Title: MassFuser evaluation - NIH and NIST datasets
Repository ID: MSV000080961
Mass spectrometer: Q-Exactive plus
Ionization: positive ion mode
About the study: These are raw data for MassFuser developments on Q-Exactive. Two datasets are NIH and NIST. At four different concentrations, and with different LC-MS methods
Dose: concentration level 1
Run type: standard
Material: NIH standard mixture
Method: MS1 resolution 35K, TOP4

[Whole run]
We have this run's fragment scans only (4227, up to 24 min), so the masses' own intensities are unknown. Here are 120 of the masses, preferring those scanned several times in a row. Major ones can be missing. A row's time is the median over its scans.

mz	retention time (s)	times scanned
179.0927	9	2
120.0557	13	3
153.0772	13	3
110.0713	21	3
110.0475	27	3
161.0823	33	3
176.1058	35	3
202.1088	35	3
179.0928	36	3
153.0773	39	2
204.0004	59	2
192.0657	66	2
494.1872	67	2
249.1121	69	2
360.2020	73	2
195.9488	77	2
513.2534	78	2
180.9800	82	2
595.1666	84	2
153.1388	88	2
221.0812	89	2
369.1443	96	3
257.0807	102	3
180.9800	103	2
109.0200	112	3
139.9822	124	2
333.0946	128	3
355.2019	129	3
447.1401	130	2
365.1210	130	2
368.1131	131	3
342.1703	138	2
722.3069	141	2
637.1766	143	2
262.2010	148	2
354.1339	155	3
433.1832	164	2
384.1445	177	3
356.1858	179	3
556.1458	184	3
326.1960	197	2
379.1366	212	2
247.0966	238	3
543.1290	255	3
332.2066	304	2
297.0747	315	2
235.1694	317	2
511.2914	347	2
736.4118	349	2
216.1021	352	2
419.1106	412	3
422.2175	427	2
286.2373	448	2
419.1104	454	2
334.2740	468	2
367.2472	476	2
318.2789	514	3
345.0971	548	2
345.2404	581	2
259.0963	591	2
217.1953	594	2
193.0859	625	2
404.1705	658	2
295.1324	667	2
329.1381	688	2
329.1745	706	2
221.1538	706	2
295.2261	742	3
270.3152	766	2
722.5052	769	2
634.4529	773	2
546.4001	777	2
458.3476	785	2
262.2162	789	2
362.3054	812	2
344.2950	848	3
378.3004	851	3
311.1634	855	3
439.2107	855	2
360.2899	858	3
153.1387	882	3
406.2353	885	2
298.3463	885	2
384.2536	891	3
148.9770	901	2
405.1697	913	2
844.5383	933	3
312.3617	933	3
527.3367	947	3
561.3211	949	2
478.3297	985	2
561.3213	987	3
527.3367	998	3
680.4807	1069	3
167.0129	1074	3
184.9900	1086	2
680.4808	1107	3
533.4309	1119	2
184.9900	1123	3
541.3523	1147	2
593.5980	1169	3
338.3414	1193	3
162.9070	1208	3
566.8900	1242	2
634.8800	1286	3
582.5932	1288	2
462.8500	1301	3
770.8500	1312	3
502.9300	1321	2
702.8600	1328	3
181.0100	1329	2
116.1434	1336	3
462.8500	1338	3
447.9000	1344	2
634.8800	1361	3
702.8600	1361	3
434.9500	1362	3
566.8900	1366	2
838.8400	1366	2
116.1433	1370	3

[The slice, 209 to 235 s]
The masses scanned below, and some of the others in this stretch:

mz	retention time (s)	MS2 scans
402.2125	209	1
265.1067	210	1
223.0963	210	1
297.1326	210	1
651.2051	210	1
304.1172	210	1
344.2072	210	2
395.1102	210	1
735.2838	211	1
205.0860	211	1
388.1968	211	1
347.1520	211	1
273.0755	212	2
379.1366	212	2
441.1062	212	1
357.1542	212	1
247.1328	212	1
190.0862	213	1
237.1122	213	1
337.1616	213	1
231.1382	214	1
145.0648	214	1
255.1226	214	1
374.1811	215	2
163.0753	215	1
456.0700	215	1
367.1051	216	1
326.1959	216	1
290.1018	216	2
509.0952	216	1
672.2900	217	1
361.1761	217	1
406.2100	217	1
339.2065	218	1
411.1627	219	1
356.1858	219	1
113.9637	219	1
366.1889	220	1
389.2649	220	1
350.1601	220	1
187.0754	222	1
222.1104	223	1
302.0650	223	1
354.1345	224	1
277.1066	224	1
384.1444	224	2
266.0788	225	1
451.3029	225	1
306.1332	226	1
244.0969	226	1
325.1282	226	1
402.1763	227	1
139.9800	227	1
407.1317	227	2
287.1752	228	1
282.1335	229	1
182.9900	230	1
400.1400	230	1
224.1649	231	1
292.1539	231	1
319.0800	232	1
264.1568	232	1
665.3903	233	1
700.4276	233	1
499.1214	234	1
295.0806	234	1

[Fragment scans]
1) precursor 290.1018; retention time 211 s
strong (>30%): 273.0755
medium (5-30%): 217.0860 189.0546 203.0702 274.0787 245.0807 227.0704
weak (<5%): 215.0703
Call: C15H16NO5+; most likely C15H12O5 as [M+NH4]+. No structure assigned. Class: Coumarins and derivatives.
Ranked candidates for C15H12O5 [M+NH4]+: 39% 7-methoxy-8-(3-methyl-5-oxo-2H-furan-4-yl)chromen-2-one, COc1ccc2ccc(=O)oc2c1C1=C(C)COC1=O; 18% 7-methoxy-8-(4-methyl-5-oxo-2H-furan-3-yl)chromen-2-one, COc1ccc2ccc(=O)oc2c1C1=C(C)C(=O)OC1; 4% 7-methoxy-6-(4-methyl-5-oxo-2H-furan-2-yl)chromen-2-one, COc1cc2oc(=O)ccc2cc1C1C=C(C)C(=O)O1; 39% none of these
Fragment ions: 189.0546: C11H9O3+; 203.0702: C12H11O3+; 215.0703: C13H11O3+; 217.0860: C13H13O3+; 227.0704: C14H11O3+; 245.0807: C14H13O4+; 273.0755: C15H13O5+

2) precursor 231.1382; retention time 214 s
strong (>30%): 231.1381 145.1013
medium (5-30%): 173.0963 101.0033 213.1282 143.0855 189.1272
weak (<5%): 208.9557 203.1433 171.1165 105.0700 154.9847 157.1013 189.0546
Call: The ion is C15H19O2+.
Fragment ions: 105.0700: C8H9+; 143.0855: C11H11+; 145.1013: C11H13+; 157.1013: C12H13+; 171.1165: C13H15+; 173.0963: C12H13O+; 189.1272: C13H17O+; 203.1433: C14H19O+; 213.1282: C15H17O+; 231.1381: C15H19O2+ (precursor)

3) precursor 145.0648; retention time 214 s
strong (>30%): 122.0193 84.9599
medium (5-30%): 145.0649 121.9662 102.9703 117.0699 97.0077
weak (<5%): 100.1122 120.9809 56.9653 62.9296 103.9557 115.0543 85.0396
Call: The ion is C10H9O+. This ion alone may not settle the call. Much of the strong signal is not assigned to this ion.

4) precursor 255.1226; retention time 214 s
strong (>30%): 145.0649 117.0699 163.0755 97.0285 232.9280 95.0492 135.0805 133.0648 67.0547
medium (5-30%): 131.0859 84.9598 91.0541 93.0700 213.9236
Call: The ion is C13H19O5+. This ion alone may not settle the call.
Fragment ions: 67.0547: C5H7+; 91.0541: C7H7+; 93.0700: C7H9+; 95.0492: C6H7O+; 97.0285: C5H5O2+; 117.0699: C9H9+; 131.0859: C10H11+; 133.0648: C9H9O+; 135.0805: C9H11O+; 145.0649: C10H9O+; 163.0755: C10H11O2+

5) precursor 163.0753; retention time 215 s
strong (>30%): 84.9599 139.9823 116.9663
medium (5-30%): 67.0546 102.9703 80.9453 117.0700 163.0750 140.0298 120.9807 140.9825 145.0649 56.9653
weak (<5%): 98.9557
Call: The ion is C10H11O2+. Much of the strong signal is not assigned to this ion.

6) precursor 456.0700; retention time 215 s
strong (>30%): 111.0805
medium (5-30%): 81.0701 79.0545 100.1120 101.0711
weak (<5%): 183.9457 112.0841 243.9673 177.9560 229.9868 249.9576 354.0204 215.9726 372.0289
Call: By mass alone: 111.0805 C7H11O+, 101.0711 C4H9N2O+, 100.1120 C6H14N+, 81.0701 C6H9+, 79.0545 C6H7+. Formula candidates: C17H18N3O10S+, score 0.16.

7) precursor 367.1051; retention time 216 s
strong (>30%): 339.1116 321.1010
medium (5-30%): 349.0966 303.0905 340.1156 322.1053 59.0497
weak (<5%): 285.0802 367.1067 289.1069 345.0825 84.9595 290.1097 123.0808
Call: Formula candidates: C17H20ClN2O5+, score 0.53; C14H23O9S+, score 0.18. Top candidate: [M+H]+ of C17H19ClN2O5. Assuming C17H20ClN2O5+: fragments: 349.0966 C17H18ClN2O4+, 339.1116 C16H20ClN2O4+, 321.1010 C16H18ClN2O3+, 303.0905 C16H16ClN2O2+, 285.0802 C16H14ClN2O+, 59.0497 C3H7O+.

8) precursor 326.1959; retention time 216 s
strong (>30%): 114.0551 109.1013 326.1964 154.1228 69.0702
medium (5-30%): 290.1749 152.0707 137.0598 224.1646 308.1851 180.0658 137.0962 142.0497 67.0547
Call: The ion is C17H28NO5+.
Fragment ions: 67.0547: C5H7+; 69.0702: C5H9+; 109.1013: C8H13+; 114.0551: C5H8NO2+; 137.0598: C8H9O2+; 137.0962: C9H13O+; 142.0497: C6H8NO3+; 152.0707: C8H10NO2+; 154.1228: C9H16NO+; 180.0658: C9H10NO3+; 224.1646: C13H22NO2+; 290.1749: C17H24NO3+; 308.1851: C17H26NO4+; 326.1964: C17H28NO5+ (precursor)

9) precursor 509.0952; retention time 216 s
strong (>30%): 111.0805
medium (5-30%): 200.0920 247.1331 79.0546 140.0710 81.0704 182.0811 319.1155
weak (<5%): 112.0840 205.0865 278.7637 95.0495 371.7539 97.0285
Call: By mass alone: 140.0710 C7H10NO2+, 111.0805 C7H11O+, 81.0704 C6H9+, 79.0546 C6H7+.

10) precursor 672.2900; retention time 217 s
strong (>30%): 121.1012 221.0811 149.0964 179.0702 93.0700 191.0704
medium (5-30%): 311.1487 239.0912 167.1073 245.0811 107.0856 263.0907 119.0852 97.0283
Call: By mass alone: 167.1073 C10H15O2+, 149.0964 C10H13O+, 121.1012 C9H13+, 119.0852 C9H11+, 107.0856 C8H11+, 97.0283 C5H5O2+, 93.0700 C7H9+.

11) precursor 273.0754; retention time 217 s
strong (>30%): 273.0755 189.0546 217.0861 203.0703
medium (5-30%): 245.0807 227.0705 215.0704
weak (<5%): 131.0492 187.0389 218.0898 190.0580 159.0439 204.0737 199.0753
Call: Comes out with scan 1, and together they fit one molecule, C15H12O5, as [M+NH4]+ there and [M+H]+ here. Putatively 7-methoxy-8-(3-methyl-5-oxo-2H-furan-4-yl)chromen-2-one (C15H12O5, [M+H]+): COc1ccc2ccc(=O)oc2c1C1=C(C)COC1=O. Belongs to Phenylpropanoids and polyketides / Coumarins and derivatives.
Fragment ions: 131.0492: C9H7O+; 159.0439: C10H7O2+; 187.0389: C11H7O3+; 189.0546: C11H9O3+; 199.0753: C13H11O2+; 203.0703: C12H11O3+; 215.0704: C13H11O3+; 217.0861: C13H13O3+; 227.0705: C14H11O3+; 245.0807: C14H13O4+; 273.0755: C15H13O5+ (precursor)

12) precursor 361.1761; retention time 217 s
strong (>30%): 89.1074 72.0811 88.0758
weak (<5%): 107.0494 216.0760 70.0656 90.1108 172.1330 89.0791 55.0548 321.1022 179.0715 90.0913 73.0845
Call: Formula candidates: C19H25N2O5+, score 0.80. Top candidate: [M+H]+ of C19H24N2O5. Assuming C19H25N2O5+: peaks explained: 107.0494 C7H7O+, 89.1074 C4H13N2+, 88.0758 C4H10NO+, 72.0811 C4H10N+.

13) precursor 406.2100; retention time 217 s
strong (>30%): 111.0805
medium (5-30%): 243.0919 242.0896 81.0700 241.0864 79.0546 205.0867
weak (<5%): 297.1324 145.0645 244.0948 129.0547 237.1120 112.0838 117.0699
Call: By mass alone: 111.0805 C7H11O+, 81.0700 C6H9+, 79.0546 C6H7+.

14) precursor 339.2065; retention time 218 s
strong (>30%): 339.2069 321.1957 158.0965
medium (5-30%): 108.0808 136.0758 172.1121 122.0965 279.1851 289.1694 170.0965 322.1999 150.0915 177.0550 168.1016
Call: C21H27N2O2+; most likely C21H26N2O2 as [M+H]+. No structure assigned.
Ranked candidates for C21H26N2O2 [M+H]+: 8% CC=C1CN2C3CC1C(C(O)OC)C2Cc1c3n(C)c2ccccc12 (in silico); 4% Cn1c2c(c3ccccc31)CCC1C(CO)C3CC2N1CC3=CCO; 88% none of these
Fragment ions: 108.0808: C7H10N+; 122.0965: C8H12N+; 136.0758: C8H10NO+; 150.0915: C9H12NO+; 158.0965: C11H12N+; 168.1016: C9H14NO2+; 170.0965: C12H12N+; 172.1121: C12H14N+; 279.1851: C19H23N2+; 289.1694: C20H21N2+; 321.1957: C21H25N2O+; 339.2069: C21H27N2O2+ (precursor)

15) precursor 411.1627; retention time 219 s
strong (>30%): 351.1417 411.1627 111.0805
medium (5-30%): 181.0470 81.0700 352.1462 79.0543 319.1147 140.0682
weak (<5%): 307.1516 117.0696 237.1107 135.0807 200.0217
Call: C18H28NaO9+; most likely C18H28O9 as [M+Na]+. No structure assigned.
Fragment ions: 79.0543: C6H7+; 81.0700: C6H9+; 111.0805: C7H11O+; 181.0470: C7H10NaO4+; 319.1147: C15H20NaO6+; 351.1417: C16H24NaO7+; 411.1627: C18H28NaO9+ (precursor)

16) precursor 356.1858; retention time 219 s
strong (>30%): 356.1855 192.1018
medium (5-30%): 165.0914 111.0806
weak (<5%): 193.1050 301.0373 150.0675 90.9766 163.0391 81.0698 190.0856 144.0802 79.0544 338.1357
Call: The ion is C21H26NO4+.
Fragment ions: 111.0806: C7H11O+; 165.0914: C10H13O2+; 192.1018: C11H14NO2+; 356.1855: C21H26NO4+ (precursor)

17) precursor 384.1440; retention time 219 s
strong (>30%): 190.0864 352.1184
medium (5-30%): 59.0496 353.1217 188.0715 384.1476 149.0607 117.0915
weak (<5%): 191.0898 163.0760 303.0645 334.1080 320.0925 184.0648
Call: Formula C21H21NO6, ion [M+H]+. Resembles Rhoeadine (COC1OC2c3cc4c(cc3CCN(C)C2c2ccc3c(c21)OCO3)OCO4) but not peak for peak; possibly an isomer. Belongs to Alkaloids and derivatives > Rhoeadine alkaloids.
Fragment ions: 149.0607: C9H9O2+; 188.0715: C11H10NO2+; 190.0864: C11H12NO2+; 303.0645: C19H11O4+; 320.0925: C19H14NO4+; 334.1080: C20H16NO4+; 352.1184: C20H18NO5+; 384.1476: C21H22NO6+ (precursor)

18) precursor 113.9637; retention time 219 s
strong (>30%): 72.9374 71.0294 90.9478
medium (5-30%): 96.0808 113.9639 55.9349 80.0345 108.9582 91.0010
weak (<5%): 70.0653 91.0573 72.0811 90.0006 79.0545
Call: Probably not a sample metabolite as such: iron adduct ion, FeC2H4NO+.

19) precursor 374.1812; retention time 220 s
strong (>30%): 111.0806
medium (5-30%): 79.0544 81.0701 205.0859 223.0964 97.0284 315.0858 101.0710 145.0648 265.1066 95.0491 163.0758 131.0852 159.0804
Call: [M+NH4]+ of C17H24O8. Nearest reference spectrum [(E)-3-acetyloxy-7-hydroxy-6-methoxy-7-(6-oxo-2,3-dihydropyran-2-yl)hept-4-en-2-yl] acetate, COC(C=CC(OC(C)=O)C(C)OC(C)=O)C(O)C1CC=CC(=O)O1; the fit is partial, so an isomer is as likely. Class: Organic acids and derivatives > Carboxylic acids and derivatives.
Fragment ions: 79.0544: C6H7+; 81.0701: C6H9+; 95.0491: C6H7O+; 97.0284: C5H5O2+; 111.0806: C7H11O+; 131.0852: C10H11+; 145.0648: C10H9O+; 159.0804: C11H11O+; 163.0758: C10H11O2+; 205.0859: C12H13O3+; 223.0964: C12H15O4+; 265.1066: C14H17O5+

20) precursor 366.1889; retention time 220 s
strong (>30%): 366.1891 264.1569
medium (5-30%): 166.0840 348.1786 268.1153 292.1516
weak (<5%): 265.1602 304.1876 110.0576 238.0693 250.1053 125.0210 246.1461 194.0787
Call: Putatively 3-hydroxy-6-[[(E)-3-hydroxy-2,4-dimethylhept-4-enoyl]amino]-2,4-dimethyl-5-oxohexanoic acid (C17H29NO6, [M+Na]+): C(O)(C(C)=CCC)C(C)C(=O)NCC(=O)C(C)C(O)C(C)C(=O)O.
Fragment ions: 110.0576: C4H9NNaO+; 125.0210: C4H6NaO3+; 166.0840: C7H13NNaO2+; 194.0787: C8H13NNaO3+; 238.0693: C9H13NNaO5+; 246.1461: C13H21NNaO2+; 250.1053: C11H17NNaO4+; 264.1569: C13H23NNaO3+; 268.1153: C11H19NNaO5+; 292.1516: C14H23NNaO4+; 348.1786: C17H27NNaO5+; 366.1891: C17H29NNaO6+ (precursor)

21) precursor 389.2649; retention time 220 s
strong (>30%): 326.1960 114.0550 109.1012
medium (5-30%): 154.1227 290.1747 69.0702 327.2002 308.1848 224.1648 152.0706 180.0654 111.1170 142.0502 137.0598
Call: Formula candidates: C19H37N2O6+, score 0.63. Top candidate: [M+H]+ of C19H36N2O6. Assuming C19H37N2O6+: fragments: 326.1960 C17H28NO5+, 308.1848 C17H26NO4+, 290.1747 C17H24NO3+, 224.1648 C13H22NO2+, 180.0654 C9H10NO3+, 154.1227 C9H16NO+, 152.0706 C8H10NO2+, 142.0502 C6H8NO3+, 137.0598 C8H9O2+, 114.0550 C5H8NO2+, 111.1170 C8H15+, 109.1012 C8H13+, 69.0702 C5H9+.

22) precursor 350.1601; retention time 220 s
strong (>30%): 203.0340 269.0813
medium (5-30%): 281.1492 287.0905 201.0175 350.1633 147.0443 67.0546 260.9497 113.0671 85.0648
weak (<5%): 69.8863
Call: [M+NH4]+ of C18H20O6; best candidate, uncertain: CCOC(C)(C)C(O)COc1c2occc2cc2ccc(=O)oc12.
Ranked candidates for C18H20O6 [M+NH4]+: 55% CCOC(C)(C)C(O)COc1c2occc2cc2ccc(=O)oc12; 45% none of these
Fragment ions: 67.0546: C5H7+; 85.0648: C5H9O+; 147.0443: C9H7O2+; 203.0340: C11H7O4+; 269.0813: C16H13O4+; 287.0905: C16H15O5+; 350.1633: C18H24NO6+ (precursor)

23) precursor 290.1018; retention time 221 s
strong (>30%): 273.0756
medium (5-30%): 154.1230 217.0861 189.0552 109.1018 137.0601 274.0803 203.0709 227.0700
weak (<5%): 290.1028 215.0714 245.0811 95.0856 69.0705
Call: Comes out with scan 11, and the two masses fit one molecule, C15H12O5, as [M+H]+ there and [M+NH4]+ here. The ion is then C15H16NO5+.
Fragment ions: 137.0601: C8H9O2+; 189.0552: C11H9O3+; 203.0709: C12H11O3+; 217.0861: C13H13O3+; 227.0700: C14H11O3+; 273.0756: C15H13O5+; 290.1028: C15H16NO5+ (precursor)

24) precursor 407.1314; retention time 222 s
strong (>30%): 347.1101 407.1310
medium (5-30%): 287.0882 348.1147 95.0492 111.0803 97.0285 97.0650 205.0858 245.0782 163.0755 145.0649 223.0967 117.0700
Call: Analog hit: [(E)-3-acetyloxy-6,7-dihydroxy-7-(6-oxo-2,3-dihydropyran-2-yl)hept-4-en-2-yl] acetate | CC(=O)OC(C)C(C=CC(O)C(O)C1CC=CC(=O)O1)OC(C)=O | [M+Na]+ | delta +42.0106 | +C2H2O. Formula C18H24O9, [M+Na]+. The formula is firmer than the structure.
Fragment ions: 95.0492: C6H7O+; 97.0285: C5H5O2+; 97.0650: C6H9O+; 117.0700: C9H9+; 145.0649: C10H9O+; 163.0755: C10H11O2+; 205.0858: C12H13O3+; 223.0967: C12H15O4+; 245.0782: C12H14NaO4+; 287.0882: C14H16NaO5+; 347.1101: C16H20NaO7+; 407.1310: C18H24NaO9+ (precursor)

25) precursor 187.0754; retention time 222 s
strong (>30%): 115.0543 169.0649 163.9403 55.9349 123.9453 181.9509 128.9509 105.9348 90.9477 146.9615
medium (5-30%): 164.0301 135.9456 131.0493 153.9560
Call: C12H11O2+; most likely C12H10O2 as [M+H]+. No structure assigned. Much of the strong signal is not assigned to this ion.

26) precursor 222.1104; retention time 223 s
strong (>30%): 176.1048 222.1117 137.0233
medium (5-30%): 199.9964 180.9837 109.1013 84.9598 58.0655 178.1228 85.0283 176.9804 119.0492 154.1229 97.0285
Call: Precursor loses CH2O2 to 176.1048. By mass alone: 154.1229 C9H16NO+, 109.1013 C8H13+, 97.0285 C5H5O2+, 85.0283 C4H5O2+, 58.0655 C3H8N+.

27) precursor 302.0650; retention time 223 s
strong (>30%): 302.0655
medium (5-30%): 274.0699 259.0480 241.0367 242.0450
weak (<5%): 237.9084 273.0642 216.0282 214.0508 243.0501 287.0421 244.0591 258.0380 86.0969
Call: Precursor loses CO to 274.0699, C2H4O2 to 242.0450. By mass alone: 86.0969 C5H12N+.

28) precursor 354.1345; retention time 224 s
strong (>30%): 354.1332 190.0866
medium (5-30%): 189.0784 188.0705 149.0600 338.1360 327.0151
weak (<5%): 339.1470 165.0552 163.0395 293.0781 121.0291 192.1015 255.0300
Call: The ion is C20H20NO5+.
Fragment ions: 121.0291: C7H5O2+; 149.0600: C9H9O2+; 163.0395: C9H7O3+; 165.0552: C9H9O3+; 188.0705: C11H10NO2+; 189.0784: C11H11NO2+•; 190.0866: C11H12NO2+; 192.1015: C11H14NO2+; 354.1332: C20H20NO5+ (precursor)

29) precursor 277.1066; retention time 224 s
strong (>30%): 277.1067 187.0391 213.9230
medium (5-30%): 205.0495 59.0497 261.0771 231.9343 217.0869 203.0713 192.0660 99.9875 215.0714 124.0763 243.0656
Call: C15H17O5+; most likely C15H16O5 as [M+H]+. No structure assigned.
Ranked candidates for C15H16O5 [M+H]+: 13% COC1c2cc3ccc(=O)oc3cc2OC1C(C)(C)O (in silico); 3% COC1c2c(ccc3ccc(=O)oc23)OC1C(C)(C)O; 84% none of these
Fragment ions: 59.0497: C3H7O+; 187.0391: C11H7O3+; 203.0713: C12H11O3+; 205.0495: C11H9O4+; 217.0869: C13H13O3+; 243.0656: C14H11O4+; 277.1067: C15H17O5+ (precursor)

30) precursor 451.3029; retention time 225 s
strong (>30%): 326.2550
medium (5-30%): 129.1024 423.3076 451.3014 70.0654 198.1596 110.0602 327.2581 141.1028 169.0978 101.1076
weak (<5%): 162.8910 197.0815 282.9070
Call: Precursor loses CO to 423.3076. By mass alone: 141.1028 C7H13N2O+, 129.1024 C6H13N2O+, 110.0602 C6H8NO+, 101.1076 C5H13N2+, 70.0654 C4H8N+. Often a marker: 70.0654 (proline immonium); isomers are possible. Formula candidates: C22H39N6O4+, score 0.16.

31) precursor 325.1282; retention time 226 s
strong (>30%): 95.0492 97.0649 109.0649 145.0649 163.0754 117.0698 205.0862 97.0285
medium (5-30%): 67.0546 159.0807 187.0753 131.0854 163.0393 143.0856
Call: C16H21O7+; most likely C16H20O7 as [M+H]+. No structure assigned.
Ranked candidates: 21% CC(=O)OC(C)C(C=CC1OC1C1CC=CC(=O)O1)OC(C)=O as [M+H]+; 15% CC(=O)OC(C)C(C=CC(O)C(O)C1CC=CC(=O)O1)OC(C)=O as [M+H-H2O]+; 64% none of these
Fragment ions: 67.0546: C5H7+; 95.0492: C6H7O+; 97.0285: C5H5O2+; 97.0649: C6H9O+; 109.0649: C7H9O+; 117.0698: C9H9+; 131.0854: C10H11+; 143.0856: C11H11+; 145.0649: C10H9O+; 159.0807: C11H11O+; 163.0393: C9H7O3+; 163.0754: C10H11O2+; 187.0753: C12H11O2+; 205.0862: C12H13O3+

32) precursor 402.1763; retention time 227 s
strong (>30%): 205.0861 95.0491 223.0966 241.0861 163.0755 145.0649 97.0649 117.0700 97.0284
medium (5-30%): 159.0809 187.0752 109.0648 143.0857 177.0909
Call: Elutes with scan 24, and together they fit one molecule, C18H24O9, as [M+Na]+ there and [M+NH4]+ here. That would make the ion C18H28NO9+.
Fragment ions: 95.0491: C6H7O+; 97.0284: C5H5O2+; 97.0649: C6H9O+; 109.0648: C7H9O+; 117.0700: C9H9+; 143.0857: C11H11+; 145.0649: C10H9O+; 159.0809: C11H11O+; 163.0755: C10H11O2+; 177.0909: C11H13O2+; 187.0752: C12H11O2+; 205.0861: C12H13O3+; 223.0966: C12H15O4+

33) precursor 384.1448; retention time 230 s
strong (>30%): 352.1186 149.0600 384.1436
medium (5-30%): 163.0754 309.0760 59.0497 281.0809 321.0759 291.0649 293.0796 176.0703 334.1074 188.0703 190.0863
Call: C21H22NO6+; most likely C21H21NO6 as [M+H]+. No structure assigned.
Ranked candidates for C21H21NO6 [M+H]+: 11% COC1OC(C2c3cc4c(cc3CCN2C)OCO4)c2ccc3c(c21)OCO3; 9% COC1OC2(Cc3ccc4c(c31)OCO4)c1cc3c(cc1CCN2C)OCO3; 7% Rhoeadine, COC1OC2c3cc4c(cc3CCN(C)C2c2ccc3c(c21)OCO3)OCO4; 73% none of these
Fragment ions: 59.0497: C3H7O+; 149.0600: C9H9O2+; 163.0754: C10H11O2+; 176.0703: C10H10NO2+; 188.0703: C11H10NO2+; 190.0863: C11H12NO2+; 281.0809: C17H13O4+; 291.0649: C18H11O4+; 309.0760: C18H13O5+; 321.0759: C19H13O5+; 334.1074: C20H16NO4+; 352.1186: C20H18NO5+; 384.1436: C21H22NO6+ (precursor)

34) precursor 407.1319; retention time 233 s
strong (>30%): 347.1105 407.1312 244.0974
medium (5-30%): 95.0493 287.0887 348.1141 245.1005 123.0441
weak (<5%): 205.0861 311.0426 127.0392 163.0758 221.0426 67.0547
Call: C18H24NaO9+; most likely C18H24O9 as [M+Na]+. No structure assigned. Class: Carboxylic acids and derivatives.
Ranked candidates for C18H24O9 [M+Na]+: 8% CC(=O)OC(C)C(C=CC(O)C(OC(C)=O)C1CC=CC(=O)O1)OC(C)=O (in silico); 4% CC(=O)OC(C)C(C=CC(OC(C)=O)C(O)C1CC=CC(=O)O1)OC(C)=O (in silico); 88% none of these
Fragment ions: 95.0493: C6H7O+; 123.0441: C7H7O2+; 127.0392: C6H7O3+; 205.0861: C12H13O3+; 287.0887: C14H16NaO5+; 347.1105: C16H20NaO7+; 407.1312: C18H24NaO9+ (precursor)

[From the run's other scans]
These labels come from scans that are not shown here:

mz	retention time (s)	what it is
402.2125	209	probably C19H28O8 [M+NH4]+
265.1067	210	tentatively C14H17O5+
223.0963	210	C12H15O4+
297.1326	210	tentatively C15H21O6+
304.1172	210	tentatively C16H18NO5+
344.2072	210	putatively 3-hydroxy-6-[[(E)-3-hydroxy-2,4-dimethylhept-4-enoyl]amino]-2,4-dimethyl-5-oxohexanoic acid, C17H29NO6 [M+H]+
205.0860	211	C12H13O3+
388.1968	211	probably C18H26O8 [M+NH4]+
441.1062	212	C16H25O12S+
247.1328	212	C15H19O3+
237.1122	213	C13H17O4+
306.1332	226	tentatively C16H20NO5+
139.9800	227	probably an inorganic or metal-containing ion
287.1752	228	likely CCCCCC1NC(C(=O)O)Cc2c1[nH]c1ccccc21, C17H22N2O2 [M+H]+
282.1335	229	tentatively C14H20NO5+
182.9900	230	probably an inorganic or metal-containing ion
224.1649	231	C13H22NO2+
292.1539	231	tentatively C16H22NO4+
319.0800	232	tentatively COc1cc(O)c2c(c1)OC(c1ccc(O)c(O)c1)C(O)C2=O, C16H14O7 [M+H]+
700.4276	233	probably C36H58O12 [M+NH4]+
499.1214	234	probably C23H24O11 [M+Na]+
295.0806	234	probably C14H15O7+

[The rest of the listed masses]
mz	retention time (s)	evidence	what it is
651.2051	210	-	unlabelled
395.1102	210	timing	probably [M+K]+ of the molecule that gives 374.1811 (C17H24O8)
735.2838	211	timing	probably [2M+Na]+ of the molecule that gives 374.1811 (C17H24O8)
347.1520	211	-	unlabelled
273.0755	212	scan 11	putatively 7-methoxy-8-(3-methyl-5-oxo-2H-furan-4-yl)chromen-2-one, C15H12O5 [M+H]+
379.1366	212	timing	probably [M+Na]+ of the molecule that gives 374.1811 (C17H24O8)
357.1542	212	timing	probably [M+H]+ of the molecule that gives 374.1811 (C17H24O8)
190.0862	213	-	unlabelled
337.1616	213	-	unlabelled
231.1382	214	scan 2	C15H19O2+
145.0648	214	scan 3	probably C10H9O+ (the spectrum may be mixed)
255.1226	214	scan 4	probably C13H19O5+
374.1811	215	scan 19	tentatively [(E)-3-acetyloxy-7-hydroxy-6-methoxy-7-(6-oxo-2,3-dihydropyran-2-yl)hept-4-en-2-yl] acetate or an isomer, C17H24O8 [M+NH4]+
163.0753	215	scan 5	probably C10H11O2+ (the spectrum may be mixed)
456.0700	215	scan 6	unlabelled
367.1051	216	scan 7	unlabelled
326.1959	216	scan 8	C17H28NO5+
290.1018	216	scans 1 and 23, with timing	probably [M+NH4]+ of the molecule that gives 273.0755 (C15H12O5)
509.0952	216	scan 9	unlabelled
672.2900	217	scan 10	unlabelled
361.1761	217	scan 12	unlabelled
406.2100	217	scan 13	unlabelled
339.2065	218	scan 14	probably C21H26N2O2 [M+H]+
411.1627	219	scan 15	probably C18H28O9 [M+Na]+
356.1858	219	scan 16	C21H26NO4+
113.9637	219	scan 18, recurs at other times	probably an iron adduct ion (perhaps background, or a peak's tail)
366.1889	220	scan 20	putatively 3-hydroxy-6-[[(E)-3-hydroxy-2,4-dimethylhept-4-enoyl]amino]-2,4-dimethyl-5-oxohexanoic acid, C17H29NO6 [M+Na]+
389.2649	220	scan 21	unlabelled
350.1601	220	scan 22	tentatively CCOC(C)(C)C(O)COc1c2occc2cc2ccc(=O)oc12, C18H20O6 [M+NH4]+
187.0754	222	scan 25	probably C12H10O2 [M+H]+ (the spectrum may be mixed)
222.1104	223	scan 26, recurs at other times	unlabelled (perhaps background, or a peak's tail)
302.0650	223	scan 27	unlabelled
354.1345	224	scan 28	C20H20NO5+
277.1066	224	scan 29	probably C15H16O5 [M+H]+
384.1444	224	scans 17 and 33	tentatively Rhoeadine or an isomer, C21H21NO6 [M+H]+
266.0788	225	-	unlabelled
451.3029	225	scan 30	unlabelled
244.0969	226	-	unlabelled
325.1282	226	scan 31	probably C16H20O7 [M+H]+
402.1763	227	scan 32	probably C18H24O9 [M+NH4]+
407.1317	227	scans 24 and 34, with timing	probably [M+Na]+ of the molecule that gives 402.1763 (C18H24O9)
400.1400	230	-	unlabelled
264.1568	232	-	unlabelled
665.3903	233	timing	probably [M+H-H2O]+ of the molecule that gives 700.4276 (C36H58O12)

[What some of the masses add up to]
- At 212 s, 2 masses probably come from one molecule, putatively 7-methoxy-8-(3-methyl-5-oxo-2H-furan-4-yl)chromen-2-one (C15H12O5): 273.0755 [M+H]+ and 290.1018 [M+NH4]+.
- At 215 s, 5 masses probably come from one molecule, tentatively [(E)-3-acetyloxy-7-hydroxy-6-methoxy-7-(6-oxo-2,3-dihydropyran-2-yl)hept-4-en-2-yl] acetate or an isomer (C17H24O8): 374.1811 [M+NH4]+, 357.1542 [M+H]+, 379.1366 [M+Na]+, 395.1102 [M+K]+ and 735.2838 [2M+Na]+.
- At 227 s, 2 masses probably come from one molecule, C18H24O9: 402.1763 [M+NH4]+ and 407.1317 [M+Na]+.
- At 233 s, 2 masses probably come from one molecule, C36H58O12: 700.4276 [M+NH4]+ and 665.3903 [M+H-H2O]+.